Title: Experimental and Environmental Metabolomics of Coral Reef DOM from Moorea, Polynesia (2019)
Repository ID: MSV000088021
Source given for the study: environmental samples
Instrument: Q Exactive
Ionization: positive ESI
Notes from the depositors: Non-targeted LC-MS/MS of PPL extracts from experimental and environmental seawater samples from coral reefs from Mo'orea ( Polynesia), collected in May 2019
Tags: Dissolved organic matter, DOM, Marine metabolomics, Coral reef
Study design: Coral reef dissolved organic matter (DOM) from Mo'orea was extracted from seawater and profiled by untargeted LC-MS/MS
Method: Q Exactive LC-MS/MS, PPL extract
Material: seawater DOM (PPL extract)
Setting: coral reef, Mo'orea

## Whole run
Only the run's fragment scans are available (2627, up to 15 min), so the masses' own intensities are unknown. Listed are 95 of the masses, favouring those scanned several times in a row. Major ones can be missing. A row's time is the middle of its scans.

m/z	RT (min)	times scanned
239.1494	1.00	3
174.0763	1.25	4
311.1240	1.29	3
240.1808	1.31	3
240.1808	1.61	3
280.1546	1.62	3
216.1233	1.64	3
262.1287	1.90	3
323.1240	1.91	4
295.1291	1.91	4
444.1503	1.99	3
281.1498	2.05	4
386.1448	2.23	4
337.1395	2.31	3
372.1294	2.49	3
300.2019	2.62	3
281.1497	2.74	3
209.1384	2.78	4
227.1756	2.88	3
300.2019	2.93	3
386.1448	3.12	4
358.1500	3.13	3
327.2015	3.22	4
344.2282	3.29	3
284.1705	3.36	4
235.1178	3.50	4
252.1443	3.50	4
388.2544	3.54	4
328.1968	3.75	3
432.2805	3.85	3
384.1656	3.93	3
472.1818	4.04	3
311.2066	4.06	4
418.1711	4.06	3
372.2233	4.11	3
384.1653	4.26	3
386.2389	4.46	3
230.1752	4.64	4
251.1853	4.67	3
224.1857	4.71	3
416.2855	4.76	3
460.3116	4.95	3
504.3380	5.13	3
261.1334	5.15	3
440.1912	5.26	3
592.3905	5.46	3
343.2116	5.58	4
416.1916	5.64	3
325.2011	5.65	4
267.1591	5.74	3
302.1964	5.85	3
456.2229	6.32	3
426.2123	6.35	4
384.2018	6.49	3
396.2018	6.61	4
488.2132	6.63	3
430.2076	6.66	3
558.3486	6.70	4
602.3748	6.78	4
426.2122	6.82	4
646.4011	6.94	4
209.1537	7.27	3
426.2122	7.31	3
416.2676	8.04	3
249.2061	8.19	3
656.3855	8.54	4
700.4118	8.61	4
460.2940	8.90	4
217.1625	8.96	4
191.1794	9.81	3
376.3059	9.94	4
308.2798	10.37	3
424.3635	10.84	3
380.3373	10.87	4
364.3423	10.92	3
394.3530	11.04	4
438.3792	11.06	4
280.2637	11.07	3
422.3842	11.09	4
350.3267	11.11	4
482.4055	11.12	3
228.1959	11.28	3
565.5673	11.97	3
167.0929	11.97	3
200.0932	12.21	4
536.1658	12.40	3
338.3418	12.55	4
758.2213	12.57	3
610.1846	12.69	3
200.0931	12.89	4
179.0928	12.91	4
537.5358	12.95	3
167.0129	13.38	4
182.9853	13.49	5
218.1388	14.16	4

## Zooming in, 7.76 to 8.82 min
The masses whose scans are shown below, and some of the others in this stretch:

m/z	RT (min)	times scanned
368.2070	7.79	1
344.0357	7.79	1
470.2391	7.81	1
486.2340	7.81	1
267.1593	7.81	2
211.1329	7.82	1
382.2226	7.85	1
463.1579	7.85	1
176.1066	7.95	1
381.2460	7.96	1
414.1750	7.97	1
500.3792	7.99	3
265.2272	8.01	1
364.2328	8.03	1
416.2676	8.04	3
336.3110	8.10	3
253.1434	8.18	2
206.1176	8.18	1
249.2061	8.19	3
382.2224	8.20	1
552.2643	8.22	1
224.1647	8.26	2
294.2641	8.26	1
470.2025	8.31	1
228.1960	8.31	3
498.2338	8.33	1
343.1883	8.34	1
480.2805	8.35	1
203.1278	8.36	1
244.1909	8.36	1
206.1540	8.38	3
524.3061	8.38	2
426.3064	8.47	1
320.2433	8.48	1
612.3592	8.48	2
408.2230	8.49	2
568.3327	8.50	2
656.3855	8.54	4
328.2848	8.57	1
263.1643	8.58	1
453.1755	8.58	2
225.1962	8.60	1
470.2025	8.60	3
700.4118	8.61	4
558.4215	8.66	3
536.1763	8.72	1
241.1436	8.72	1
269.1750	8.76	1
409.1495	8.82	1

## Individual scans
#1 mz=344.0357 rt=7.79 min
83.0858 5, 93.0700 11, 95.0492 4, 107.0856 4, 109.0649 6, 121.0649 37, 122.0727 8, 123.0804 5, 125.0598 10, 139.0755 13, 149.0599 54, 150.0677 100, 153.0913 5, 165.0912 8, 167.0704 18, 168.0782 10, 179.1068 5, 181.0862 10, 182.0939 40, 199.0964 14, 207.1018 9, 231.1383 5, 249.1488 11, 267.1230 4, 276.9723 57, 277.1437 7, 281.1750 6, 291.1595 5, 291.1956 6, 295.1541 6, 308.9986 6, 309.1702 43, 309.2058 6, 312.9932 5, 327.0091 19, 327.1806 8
Neutral losses: NH3 to 327.0091. Fragments with one fitting formula: 139.0755 C8H11O2+, 125.0598 C7H9O2+, 121.0649 C8H9O+, 109.0649 C7H9O+, 93.0700 C7H9+. Candidate ion formulas, none certain: C14H15ClNO5S+, score 0.36.

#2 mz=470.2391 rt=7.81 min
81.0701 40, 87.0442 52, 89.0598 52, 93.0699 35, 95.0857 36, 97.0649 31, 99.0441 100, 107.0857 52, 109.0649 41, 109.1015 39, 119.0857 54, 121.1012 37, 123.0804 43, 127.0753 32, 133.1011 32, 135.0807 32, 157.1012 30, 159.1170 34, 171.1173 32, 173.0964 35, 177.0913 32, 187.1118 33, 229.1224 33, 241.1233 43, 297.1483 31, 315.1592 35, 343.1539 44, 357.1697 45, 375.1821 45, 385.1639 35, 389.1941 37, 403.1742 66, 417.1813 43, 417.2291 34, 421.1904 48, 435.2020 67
Best ion formula, uncertain: C23H36NO9+.
Peak assignments:
435.2020 C23H31O8+ (H2O + NH3 lost)
403.1742 C22H27O7+
385.1639 C22H25O6+
357.1697 C21H25O5+
343.1539 C20H23O5+
241.1233 C16H17O2+
229.1224 C15H17O2+
187.1118 C13H15O+
177.0913 C11H13O2+
173.0964 C12H13O+
171.1173 C13H15+
159.1170 C12H15+
157.1012 C12H13+
135.0807 C9H11O+
133.1011 C10H13+
127.0753 C7H11O2+
123.0804 C8H11O+
121.1012 C9H13+
119.0857 C9H11+
109.1015 C8H13+
109.0649 C7H9O+
107.0857 C8H11+
99.0441 C5H7O2+
97.0649 C6H9O+
95.0857 C7H11+
93.0699 C7H9+
89.0598 C4H9O2+
87.0442 C4H7O2+
81.0701 C6H9+

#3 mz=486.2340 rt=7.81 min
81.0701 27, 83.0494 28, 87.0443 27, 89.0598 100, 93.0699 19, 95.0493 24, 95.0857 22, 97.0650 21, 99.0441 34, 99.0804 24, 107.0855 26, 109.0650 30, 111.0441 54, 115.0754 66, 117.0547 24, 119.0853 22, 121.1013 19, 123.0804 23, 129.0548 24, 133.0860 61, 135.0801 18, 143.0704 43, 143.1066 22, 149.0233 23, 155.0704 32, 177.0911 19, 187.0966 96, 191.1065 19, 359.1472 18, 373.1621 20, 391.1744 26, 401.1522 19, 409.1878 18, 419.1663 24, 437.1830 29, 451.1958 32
Best ion formula, uncertain: C23H36NO10+.
Peak assignments:
451.1958 C23H31O9+ (H2O + NH3 lost)
391.1744 C21H27O7+
191.1065 C12H15O2+
187.0966 C9H15O4+
177.0911 C11H13O2+
155.0704 C8H11O3+
149.0233 C8H5O3+
143.1066 C8H15O2+
143.0704 C7H11O3+
135.0801 C9H11O+
133.0860 C6H13O3+
129.0548 C6H9O3+
123.0804 C8H11O+
121.1013 C9H13+
119.0853 C9H11+
117.0547 C5H9O3+
115.0754 C6H11O2+
111.0441 C6H7O2+
109.0650 C7H9O+
107.0855 C8H11+
99.0804 C6H11O+
99.0441 C5H7O2+
97.0650 C6H9O+
95.0857 C7H11+
95.0493 C6H7O+
93.0699 C7H9+
89.0598 C4H9O2+
87.0443 C4H7O2+
83.0494 C5H7O+
81.0701 C6H9+

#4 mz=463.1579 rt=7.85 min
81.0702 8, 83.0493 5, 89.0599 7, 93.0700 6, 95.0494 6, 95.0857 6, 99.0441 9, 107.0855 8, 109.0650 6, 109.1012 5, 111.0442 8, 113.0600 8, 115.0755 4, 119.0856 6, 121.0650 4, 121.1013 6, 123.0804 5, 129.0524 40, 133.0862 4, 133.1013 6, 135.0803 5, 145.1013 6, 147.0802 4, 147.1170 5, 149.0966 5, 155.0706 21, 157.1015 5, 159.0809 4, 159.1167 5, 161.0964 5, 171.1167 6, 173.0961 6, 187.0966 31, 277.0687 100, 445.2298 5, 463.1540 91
Fragments with one fitting formula: 171.1167 C13H15+, 155.0706 C8H11O3+, 145.1013 C11H13+, 133.1013 C10H13+, 121.1013 C9H13+, 119.0856 C9H11+, 113.0600 C6H9O2+, 111.0442 C6H7O2+, 109.0650 C7H9O+, 107.0855 C8H11+, 99.0441 C5H7O2+, 95.0857 C7H11+, 95.0494 C6H7O+, 93.0700 C7H9+, 89.0599 C4H9O2+, 83.0493 C5H7O+, 81.0702 C6H9+. Candidate ion formulas, none certain: C21H28NaO10+, score 0.40.

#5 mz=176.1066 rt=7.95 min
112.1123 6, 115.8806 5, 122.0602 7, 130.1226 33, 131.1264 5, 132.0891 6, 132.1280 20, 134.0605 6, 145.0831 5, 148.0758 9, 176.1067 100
Best ion formula, uncertain: C11H14NO+. A better scan would help confirm this.

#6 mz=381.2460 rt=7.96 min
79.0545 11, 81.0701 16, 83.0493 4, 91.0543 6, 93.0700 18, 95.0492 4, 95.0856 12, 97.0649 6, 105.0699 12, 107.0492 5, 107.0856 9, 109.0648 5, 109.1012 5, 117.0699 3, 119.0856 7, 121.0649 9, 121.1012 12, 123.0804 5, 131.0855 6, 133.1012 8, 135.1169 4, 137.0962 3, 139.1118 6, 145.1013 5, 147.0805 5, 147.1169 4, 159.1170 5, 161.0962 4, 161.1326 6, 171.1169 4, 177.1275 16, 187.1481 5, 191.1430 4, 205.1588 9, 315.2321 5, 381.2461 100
Candidate ion formulas, none certain: C22H37O3S+, score 0.55. Assuming C22H37O3S+: peaks explained: 315.2321 C21H31O2+, 205.1588 C14H21O+, 191.1430 C13H19O+, 187.1481 C14H19+, 177.1275 C12H17O+, 171.1169 C13H15+, 161.1326 C12H17+, 161.0962 C11H13O+, 159.1170 C12H15+, 147.1169 C11H15+, 147.0805 C10H11O+, 145.1013 C11H13+, 139.1118 C9H15O+, 137.0962 C9H13O+, 135.1169 C10H15+, 133.1012 C10H13+, 131.0855 C10H11+, 123.0804 C8H11O+, 121.1012 C9H13+, 121.0649 C8H9O+, 119.0856 C9H11+, 117.0699 C9H9+, 109.1012 C8H13+, 109.0648 C7H9O+, 107.0856 C8H11+, 107.0492 C7H7O+, 105.0699 C8H9+, 97.0649 C6H9O+, 95.0856 C7H11+, 95.0492 C6H7O+, 93.0700 C7H9+, 91.0543 C7H7+, 83.0493 C5H7O+, 81.0701 C6H9+, 79.0545 C6H7+.

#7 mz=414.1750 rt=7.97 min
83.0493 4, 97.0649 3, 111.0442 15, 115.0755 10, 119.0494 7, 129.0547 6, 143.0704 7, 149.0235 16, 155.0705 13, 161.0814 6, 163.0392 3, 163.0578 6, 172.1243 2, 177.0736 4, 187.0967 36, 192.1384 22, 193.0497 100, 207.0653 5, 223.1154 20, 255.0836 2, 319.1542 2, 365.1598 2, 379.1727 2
Best ion formula, uncertain: C19H28NO9+.
Peak assignments:
207.0653 C11H11O4+
193.0497 C10H9O4+
192.1384 C12H18NO+
187.0967 C9H15O4+
161.0814 C7H13O4+
155.0705 C8H11O3+
149.0235 C8H5O3+
143.0704 C7H11O3+
129.0547 C6H9O3+
119.0494 C8H7O+
115.0755 C6H11O2+
111.0442 C6H7O2+

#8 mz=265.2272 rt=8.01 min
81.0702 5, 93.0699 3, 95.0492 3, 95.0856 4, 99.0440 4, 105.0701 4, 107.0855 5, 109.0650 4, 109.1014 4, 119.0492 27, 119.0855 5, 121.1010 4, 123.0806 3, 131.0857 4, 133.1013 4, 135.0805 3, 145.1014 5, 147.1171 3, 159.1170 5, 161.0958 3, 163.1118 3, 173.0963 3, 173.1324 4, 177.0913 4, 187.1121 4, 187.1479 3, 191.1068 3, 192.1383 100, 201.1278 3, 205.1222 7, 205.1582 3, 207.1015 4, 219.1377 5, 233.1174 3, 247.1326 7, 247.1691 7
Best ion formula, uncertain: C16H29N2O+. The call may need more than this one scan.
Peak assignments:
192.1383 C12H18NO+ (C4H11N lost)
173.1324 C13H17+
145.1014 C11H13+
133.1013 C10H13+ (C6H16N2O lost)
131.0857 C10H11+
119.0855 C9H11+ (C7H18N2O lost)
119.0492 C8H7O+
109.0650 C7H9O+ (C9H20N2 lost)
107.0855 C8H11+ (C8H18N2O lost)
105.0701 C8H9+ (C8H20N2O lost)
95.0856 C7H11+ (C9H18N2O lost)
81.0702 C6H9+ (C10H20N2O lost)

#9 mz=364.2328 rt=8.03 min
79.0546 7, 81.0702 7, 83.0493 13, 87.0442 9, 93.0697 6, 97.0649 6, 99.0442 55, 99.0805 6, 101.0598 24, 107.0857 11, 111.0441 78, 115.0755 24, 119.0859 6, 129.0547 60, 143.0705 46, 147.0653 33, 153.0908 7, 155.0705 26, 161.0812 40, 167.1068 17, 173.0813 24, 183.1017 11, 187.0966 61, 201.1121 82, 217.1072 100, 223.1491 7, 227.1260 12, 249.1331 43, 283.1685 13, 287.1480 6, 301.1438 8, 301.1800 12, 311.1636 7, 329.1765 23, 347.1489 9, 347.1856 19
Ion C17H34NO7+, likely [M+NH4]+ of C17H30O7; structure open. A better scan would help confirm this.
Peak assignments:
249.1331 C11H21O6+ (C6H13NO lost)
217.1072 C10H17O5+ (C7H17NO2 lost)
201.1121 C10H17O4+ (C7H17NO3 lost)
187.0966 C9H15O4+ (C8H19NO3 lost)
183.1017 C10H15O3+
173.0813 C8H13O4+ (C9H21NO3 lost)
167.1068 C10H15O2+
161.0812 C7H13O4+
155.0705 C8H11O3+
153.0908 C9H13O2+
147.0653 C6H11O4+
143.0705 C7H11O3+
129.0547 C6H9O3+
119.0859 C9H11+
115.0755 C6H11O2+
111.0441 C6H7O2+
107.0857 C8H11+
101.0598 C5H9O2+
99.0805 C6H11O+
99.0442 C5H7O2+
97.0649 C6H9O+
93.0697 C7H9+
87.0442 C4H7O2+
83.0493 C5H7O+
81.0702 C6H9+
79.0546 C6H7+

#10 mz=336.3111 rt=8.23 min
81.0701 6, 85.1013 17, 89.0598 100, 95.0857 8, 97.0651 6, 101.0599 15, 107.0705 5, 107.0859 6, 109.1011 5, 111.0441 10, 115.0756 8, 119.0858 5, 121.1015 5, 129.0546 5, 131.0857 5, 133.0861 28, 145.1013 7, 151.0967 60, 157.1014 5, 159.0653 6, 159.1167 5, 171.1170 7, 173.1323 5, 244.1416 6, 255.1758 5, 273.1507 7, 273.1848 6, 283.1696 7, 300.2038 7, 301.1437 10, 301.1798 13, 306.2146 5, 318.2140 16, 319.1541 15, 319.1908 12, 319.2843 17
[M+NH4]+ of C18H38O4; a weak lead is Triethylene Glycol Monododecyl Ether, CCCCCCCCCCCCOCCOCCOCCO or something close to it.
Peak assignments:
319.2843 C18H39O4+ (NH3 lost)
151.0967 C6H15O4+ (C12H27N lost)
121.1015 C9H13+
119.0858 C9H11+
115.0756 C6H11O2+
109.1011 C8H13+
107.0859 C8H11+
107.0705 C4H11O3+
101.0599 C5H9O2+
97.0651 C6H9O+
95.0857 C7H11+
85.1013 C6H13+
81.0701 C6H9+
Chance of each structure for C18H38O4 [M+NH4]+:
Triethylene Glycol Monododecyl Ether, CCCCCCCCCCCCOCCOCCOCCO, p=0.43
not listed, p=0.57

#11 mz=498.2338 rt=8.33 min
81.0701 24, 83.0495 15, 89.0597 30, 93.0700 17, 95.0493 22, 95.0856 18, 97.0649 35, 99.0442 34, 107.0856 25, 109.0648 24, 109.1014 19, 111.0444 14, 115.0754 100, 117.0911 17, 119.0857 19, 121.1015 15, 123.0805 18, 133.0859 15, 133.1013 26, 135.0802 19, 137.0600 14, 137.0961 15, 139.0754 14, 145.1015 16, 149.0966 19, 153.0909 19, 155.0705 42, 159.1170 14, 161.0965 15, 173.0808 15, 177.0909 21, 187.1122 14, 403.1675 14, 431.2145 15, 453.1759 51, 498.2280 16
Best ion formula, uncertain: C24H36NO10+.
Peak assignments:
498.2280 C24H36NO10+ (precursor)
453.1759 C22H29O10+ (C2H7N lost)
431.2145 C20H33NO9+•
187.1122 C13H15O+
177.0909 C11H13O2+
173.0808 C8H13O4+
161.0965 C11H13O+
159.1170 C12H15+
155.0705 C8H11O3+
153.0909 C9H13O2+
149.0966 C10H13O+
145.1015 C11H13+
139.0754 C8H11O2+
137.0961 C9H13O+
137.0600 C8H9O2+
135.0802 C9H11O+
133.1013 C10H13+
133.0859 C6H13O3+
123.0805 C8H11O+
121.1015 C9H13+
119.0857 C9H11+
117.0911 C6H13O2+
115.0754 C6H11O2+
111.0444 C6H7O2+
109.1014 C8H13+
109.0648 C7H9O+
107.0856 C8H11+
99.0442 C5H7O2+
97.0649 C6H9O+
95.0856 C7H11+
95.0493 C6H7O+
93.0700 C7H9+
89.0597 C4H9O2+
83.0495 C5H7O+
81.0701 C6H9+

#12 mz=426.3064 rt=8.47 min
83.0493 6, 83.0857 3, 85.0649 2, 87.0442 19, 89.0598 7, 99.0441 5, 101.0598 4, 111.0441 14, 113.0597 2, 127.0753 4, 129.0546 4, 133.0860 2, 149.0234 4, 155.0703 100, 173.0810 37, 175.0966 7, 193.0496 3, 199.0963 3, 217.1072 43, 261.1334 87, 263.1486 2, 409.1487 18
Ion C20H44NO8+, likely [M+NH4]+ of C20H40O8; structure open. A better scan would help confirm this.
Peak assignments:
217.1072 C10H17O5+
175.0966 C8H15O4+
173.0810 C8H13O4+
155.0703 C8H11O3+
149.0234 C8H5O3+
129.0546 C6H9O3+
111.0441 C6H7O2+
99.0441 C5H7O2+
89.0598 C4H9O2+
87.0442 C4H7O2+
83.0493 C5H7O+

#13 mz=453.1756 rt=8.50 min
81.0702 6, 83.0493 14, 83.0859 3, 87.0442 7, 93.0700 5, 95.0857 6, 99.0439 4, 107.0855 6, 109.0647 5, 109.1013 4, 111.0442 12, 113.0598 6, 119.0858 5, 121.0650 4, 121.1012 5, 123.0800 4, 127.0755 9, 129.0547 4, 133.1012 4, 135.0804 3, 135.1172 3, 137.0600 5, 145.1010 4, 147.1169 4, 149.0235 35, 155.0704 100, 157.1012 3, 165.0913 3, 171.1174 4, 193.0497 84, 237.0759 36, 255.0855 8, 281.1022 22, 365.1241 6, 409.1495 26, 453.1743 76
Best ion formula, uncertain: C22H29O10+. Likely class: Carboxylic acids and derivatives.
Peak assignments:
453.1743 C22H29O10+ (precursor)
409.1495 C20H25O9+ (C2H4O lost)
365.1241 C18H21O8+ (C4H8O2 lost)
281.1022 C14H17O6+ (C8H12O4 lost)
237.0759 C12H13O5+
193.0497 C10H9O4+
155.0704 C8H11O3+
149.0235 C8H5O3+
147.1169 C11H15+
145.1010 C11H13+
137.0600 C8H9O2+
133.1012 C10H13+
127.0755 C7H11O2+
121.1012 C9H13+
119.0858 C9H11+
113.0598 C6H9O2+
111.0442 C6H7O2+
109.1013 C8H13+
109.0647 C7H9O+
107.0855 C8H11+
95.0857 C7H11+
93.0700 C7H9+
87.0442 C4H7O2+
83.0493 C5H7O+
81.0702 C6H9+

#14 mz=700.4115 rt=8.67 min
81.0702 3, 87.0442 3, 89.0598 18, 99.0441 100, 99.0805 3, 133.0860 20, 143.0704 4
Ion C32H62NO15+, likely [M+NH4]+ of C32H58O15; structure open.
Peak assignments:
143.0704 C7H11O3+
133.0860 C6H13O3+
99.0441 C5H7O2+
89.0598 C4H9O2+

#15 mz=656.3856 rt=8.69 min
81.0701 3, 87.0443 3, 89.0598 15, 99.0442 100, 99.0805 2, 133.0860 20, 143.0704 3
Ion C30H58NO14+, likely [M+NH4]+ of C30H54O14; structure open.
Peak assignments:
133.0860 C6H13O3+
99.0442 C5H7O2+
89.0598 C4H9O2+

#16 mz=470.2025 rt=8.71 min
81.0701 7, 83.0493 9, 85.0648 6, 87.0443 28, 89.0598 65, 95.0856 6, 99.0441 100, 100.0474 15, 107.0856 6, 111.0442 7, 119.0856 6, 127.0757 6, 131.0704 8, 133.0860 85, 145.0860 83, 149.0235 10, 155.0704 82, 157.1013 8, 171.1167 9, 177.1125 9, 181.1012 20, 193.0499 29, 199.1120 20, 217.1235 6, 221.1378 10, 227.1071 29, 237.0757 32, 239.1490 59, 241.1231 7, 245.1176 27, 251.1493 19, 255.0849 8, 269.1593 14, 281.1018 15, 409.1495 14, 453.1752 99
Ion C22H32NO10+, likely [M+NH4]+ of C22H28O10; structure open.
Peak assignments:
453.1752 C22H29O10+ (NH3 lost)
409.1495 C20H25O9+ (C2H7NO lost)
281.1018 C14H17O6+ (C8H15NO4 lost)
269.1593 C11H25O7+
251.1493 C11H23O6+
245.1176 C15H17O3+
241.1231 C16H17O2+
239.1490 C10H23O6+
237.0757 C12H13O5+
227.1071 C15H15O2+
221.1378 C10H21O5+
217.1235 C14H17O2+
199.1120 C14H15O+
193.0499 C10H9O4+
181.1012 C14H13+
177.1125 C8H17O4+
171.1167 C13H15+
157.1013 C12H13+
155.0704 C8H11O3+
149.0235 C8H5O3+
145.0860 C7H13O3+
133.0860 C6H13O3+
131.0704 C6H11O3+
127.0757 C7H11O2+
119.0856 C9H11+
111.0442 C6H7O2+
107.0856 C8H11+
99.0441 C5H7O2+
95.0856 C7H11+
89.0598 C4H9O2+
87.0443 C4H7O2+
85.0648 C5H9O+
83.0493 C5H7O+
81.0701 C6H9+
Chance of each structure for C22H28O10 [M+NH4]+:
O=C1CCCCC(=O)OCCOCCOC(=O)c2ccccc2C(=O)OCCOCCO1, p=0.11
O=C1CCCCC(=O)OCCOCCOC(=O)c2cccc(c2)C(=O)OCCOCCO1, p=0.05
not listed, p=0.84

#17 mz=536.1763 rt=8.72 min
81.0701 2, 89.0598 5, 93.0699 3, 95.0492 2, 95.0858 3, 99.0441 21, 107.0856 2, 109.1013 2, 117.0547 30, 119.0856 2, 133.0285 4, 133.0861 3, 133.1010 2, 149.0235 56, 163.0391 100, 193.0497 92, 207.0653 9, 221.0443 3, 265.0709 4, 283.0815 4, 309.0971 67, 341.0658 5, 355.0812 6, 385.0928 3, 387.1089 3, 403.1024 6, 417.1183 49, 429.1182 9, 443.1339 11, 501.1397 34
Ion C25H30NO12+, likely [M+NH4]+ of C25H26O12; structure open. Likely class: Carboxylic acids and derivatives.
Peak assignments:
501.1397 C25H25O11+ (H2O + NH3 lost)
443.1339 C23H23O9+ (C2H7NO3 lost)
429.1182 C22H21O9+ (C3H9NO3 lost)
417.1183 C21H21O9+ (C4H9NO3 lost)
403.1024 C20H19O9+ (C5H11NO3 lost)
355.0812 C19H15O7+ (C6H15NO5 lost)
341.0658 C18H13O7+ (C7H17NO5 lost)
309.0971 C15H17O7+
283.0815 C13H15O7+
207.0653 C11H11O4+
193.0497 C10H9O4+
163.0391 C9H7O3+
149.0235 C8H5O3+
117.0547 C5H9O3+
99.0441 C5H7O2+
89.0598 C4H9O2+

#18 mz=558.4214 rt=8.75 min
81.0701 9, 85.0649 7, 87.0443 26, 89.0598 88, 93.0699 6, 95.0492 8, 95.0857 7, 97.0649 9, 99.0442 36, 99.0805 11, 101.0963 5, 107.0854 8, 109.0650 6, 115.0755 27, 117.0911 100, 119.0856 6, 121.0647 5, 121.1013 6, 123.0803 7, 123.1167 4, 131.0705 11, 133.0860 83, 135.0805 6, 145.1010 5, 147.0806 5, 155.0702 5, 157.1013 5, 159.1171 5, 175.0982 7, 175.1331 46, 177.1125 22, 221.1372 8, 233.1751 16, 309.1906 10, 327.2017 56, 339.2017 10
Ion C27H60NO10+, likely [M+NH4]+ of C27H56O10; structure open.
Peak assignments:
327.2017 C14H31O8+
233.1751 C12H25O4+
177.1125 C8H17O4+
175.1331 C9H19O3+
159.1171 C12H15+
157.1013 C12H13+
155.0702 C8H11O3+
147.0806 C10H11O+
145.1010 C11H13+
135.0805 C9H11O+
133.0860 C6H13O3+
131.0705 C6H11O3+
123.1167 C9H15+
123.0803 C8H11O+
121.1013 C9H13+
121.0647 C8H9O+
119.0856 C9H11+
117.0911 C6H13O2+
115.0755 C6H11O2+
109.0650 C7H9O+
107.0854 C8H11+
101.0963 C6H13O+
99.0805 C6H11O+
99.0442 C5H7O2+
97.0649 C6H9O+
95.0857 C7H11+
95.0492 C6H7O+
93.0699 C7H9+
89.0598 C4H9O2+
87.0443 C4H7O2+
85.0649 C5H9O+
81.0701 C6H9+

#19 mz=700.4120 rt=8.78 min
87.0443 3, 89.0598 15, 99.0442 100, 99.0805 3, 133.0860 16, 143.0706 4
Ion C32H62NO15+, likely [M+NH4]+ of C32H58O15; structure open.
Peak assignments:
133.0860 C6H13O3+
99.0442 C5H7O2+
89.0598 C4H9O2+

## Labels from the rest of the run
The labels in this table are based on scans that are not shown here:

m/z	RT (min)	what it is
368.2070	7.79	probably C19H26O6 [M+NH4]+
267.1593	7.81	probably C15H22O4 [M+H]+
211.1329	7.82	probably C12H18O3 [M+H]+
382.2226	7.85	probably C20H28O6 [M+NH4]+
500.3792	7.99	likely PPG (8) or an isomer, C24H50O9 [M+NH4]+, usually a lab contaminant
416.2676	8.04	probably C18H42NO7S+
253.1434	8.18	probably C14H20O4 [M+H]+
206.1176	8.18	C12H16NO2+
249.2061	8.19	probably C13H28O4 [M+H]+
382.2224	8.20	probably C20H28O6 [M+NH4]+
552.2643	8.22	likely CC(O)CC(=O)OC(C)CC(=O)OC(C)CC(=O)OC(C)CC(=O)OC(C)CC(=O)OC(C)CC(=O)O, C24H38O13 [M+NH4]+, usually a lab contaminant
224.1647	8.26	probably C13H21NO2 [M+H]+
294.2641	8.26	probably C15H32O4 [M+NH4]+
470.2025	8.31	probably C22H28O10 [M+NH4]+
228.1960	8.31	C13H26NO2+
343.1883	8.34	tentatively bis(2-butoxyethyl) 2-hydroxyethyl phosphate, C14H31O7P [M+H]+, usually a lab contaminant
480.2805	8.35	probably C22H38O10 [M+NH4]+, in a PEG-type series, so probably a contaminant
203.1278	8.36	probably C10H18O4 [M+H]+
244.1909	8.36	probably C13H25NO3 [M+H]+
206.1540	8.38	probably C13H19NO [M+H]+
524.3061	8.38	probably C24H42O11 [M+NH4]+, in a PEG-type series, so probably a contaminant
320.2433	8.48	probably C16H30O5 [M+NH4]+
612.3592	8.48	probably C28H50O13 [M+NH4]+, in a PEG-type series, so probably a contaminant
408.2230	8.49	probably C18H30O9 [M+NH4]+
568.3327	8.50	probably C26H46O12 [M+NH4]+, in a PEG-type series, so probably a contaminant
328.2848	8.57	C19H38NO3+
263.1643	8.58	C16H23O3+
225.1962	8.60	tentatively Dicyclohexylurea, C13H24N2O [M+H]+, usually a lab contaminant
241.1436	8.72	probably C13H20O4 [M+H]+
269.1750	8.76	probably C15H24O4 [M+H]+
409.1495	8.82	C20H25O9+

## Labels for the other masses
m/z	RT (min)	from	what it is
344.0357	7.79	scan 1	unknown
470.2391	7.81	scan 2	tentatively C23H36NO9+
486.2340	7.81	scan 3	tentatively C23H36NO10+
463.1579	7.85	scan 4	unknown
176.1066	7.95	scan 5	tentatively C11H14NO+
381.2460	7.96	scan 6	unknown
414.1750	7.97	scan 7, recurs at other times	tentatively C19H28NO9+ (perhaps background, or a peak's tail)
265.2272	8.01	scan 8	tentatively C16H29N2O+
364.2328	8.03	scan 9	probably C17H30O7 [M+NH4]+
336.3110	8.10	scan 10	tentatively Triethylene Glycol Monododecyl Ether or an isomer, C18H38O4 [M+NH4]+, usually a lab contaminant
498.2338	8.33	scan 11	tentatively C24H36NO10+
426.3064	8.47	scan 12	probably C20H40O8 [M+NH4]+
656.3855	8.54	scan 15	probably C30H54O14 [M+NH4]+, in a PEG-type series, so probably a contaminant
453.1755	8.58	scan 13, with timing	probably [M+H]+ of the molecule that gives 470.2025 (C22H28O10)
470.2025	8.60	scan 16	probably C22H28O10 [M+NH4]+
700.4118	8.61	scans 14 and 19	probably C32H58O15 [M+NH4]+, in a PEG-type series, so probably a contaminant
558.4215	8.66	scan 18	probably C27H56O10 [M+NH4]+
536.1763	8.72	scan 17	probably C25H26O12 [M+NH4]+

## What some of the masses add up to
- At 8.60 min, 2 masses probably come from one molecule, C22H28O10: 470.2025 [M+NH4]+ and 453.1755 [M+H]+.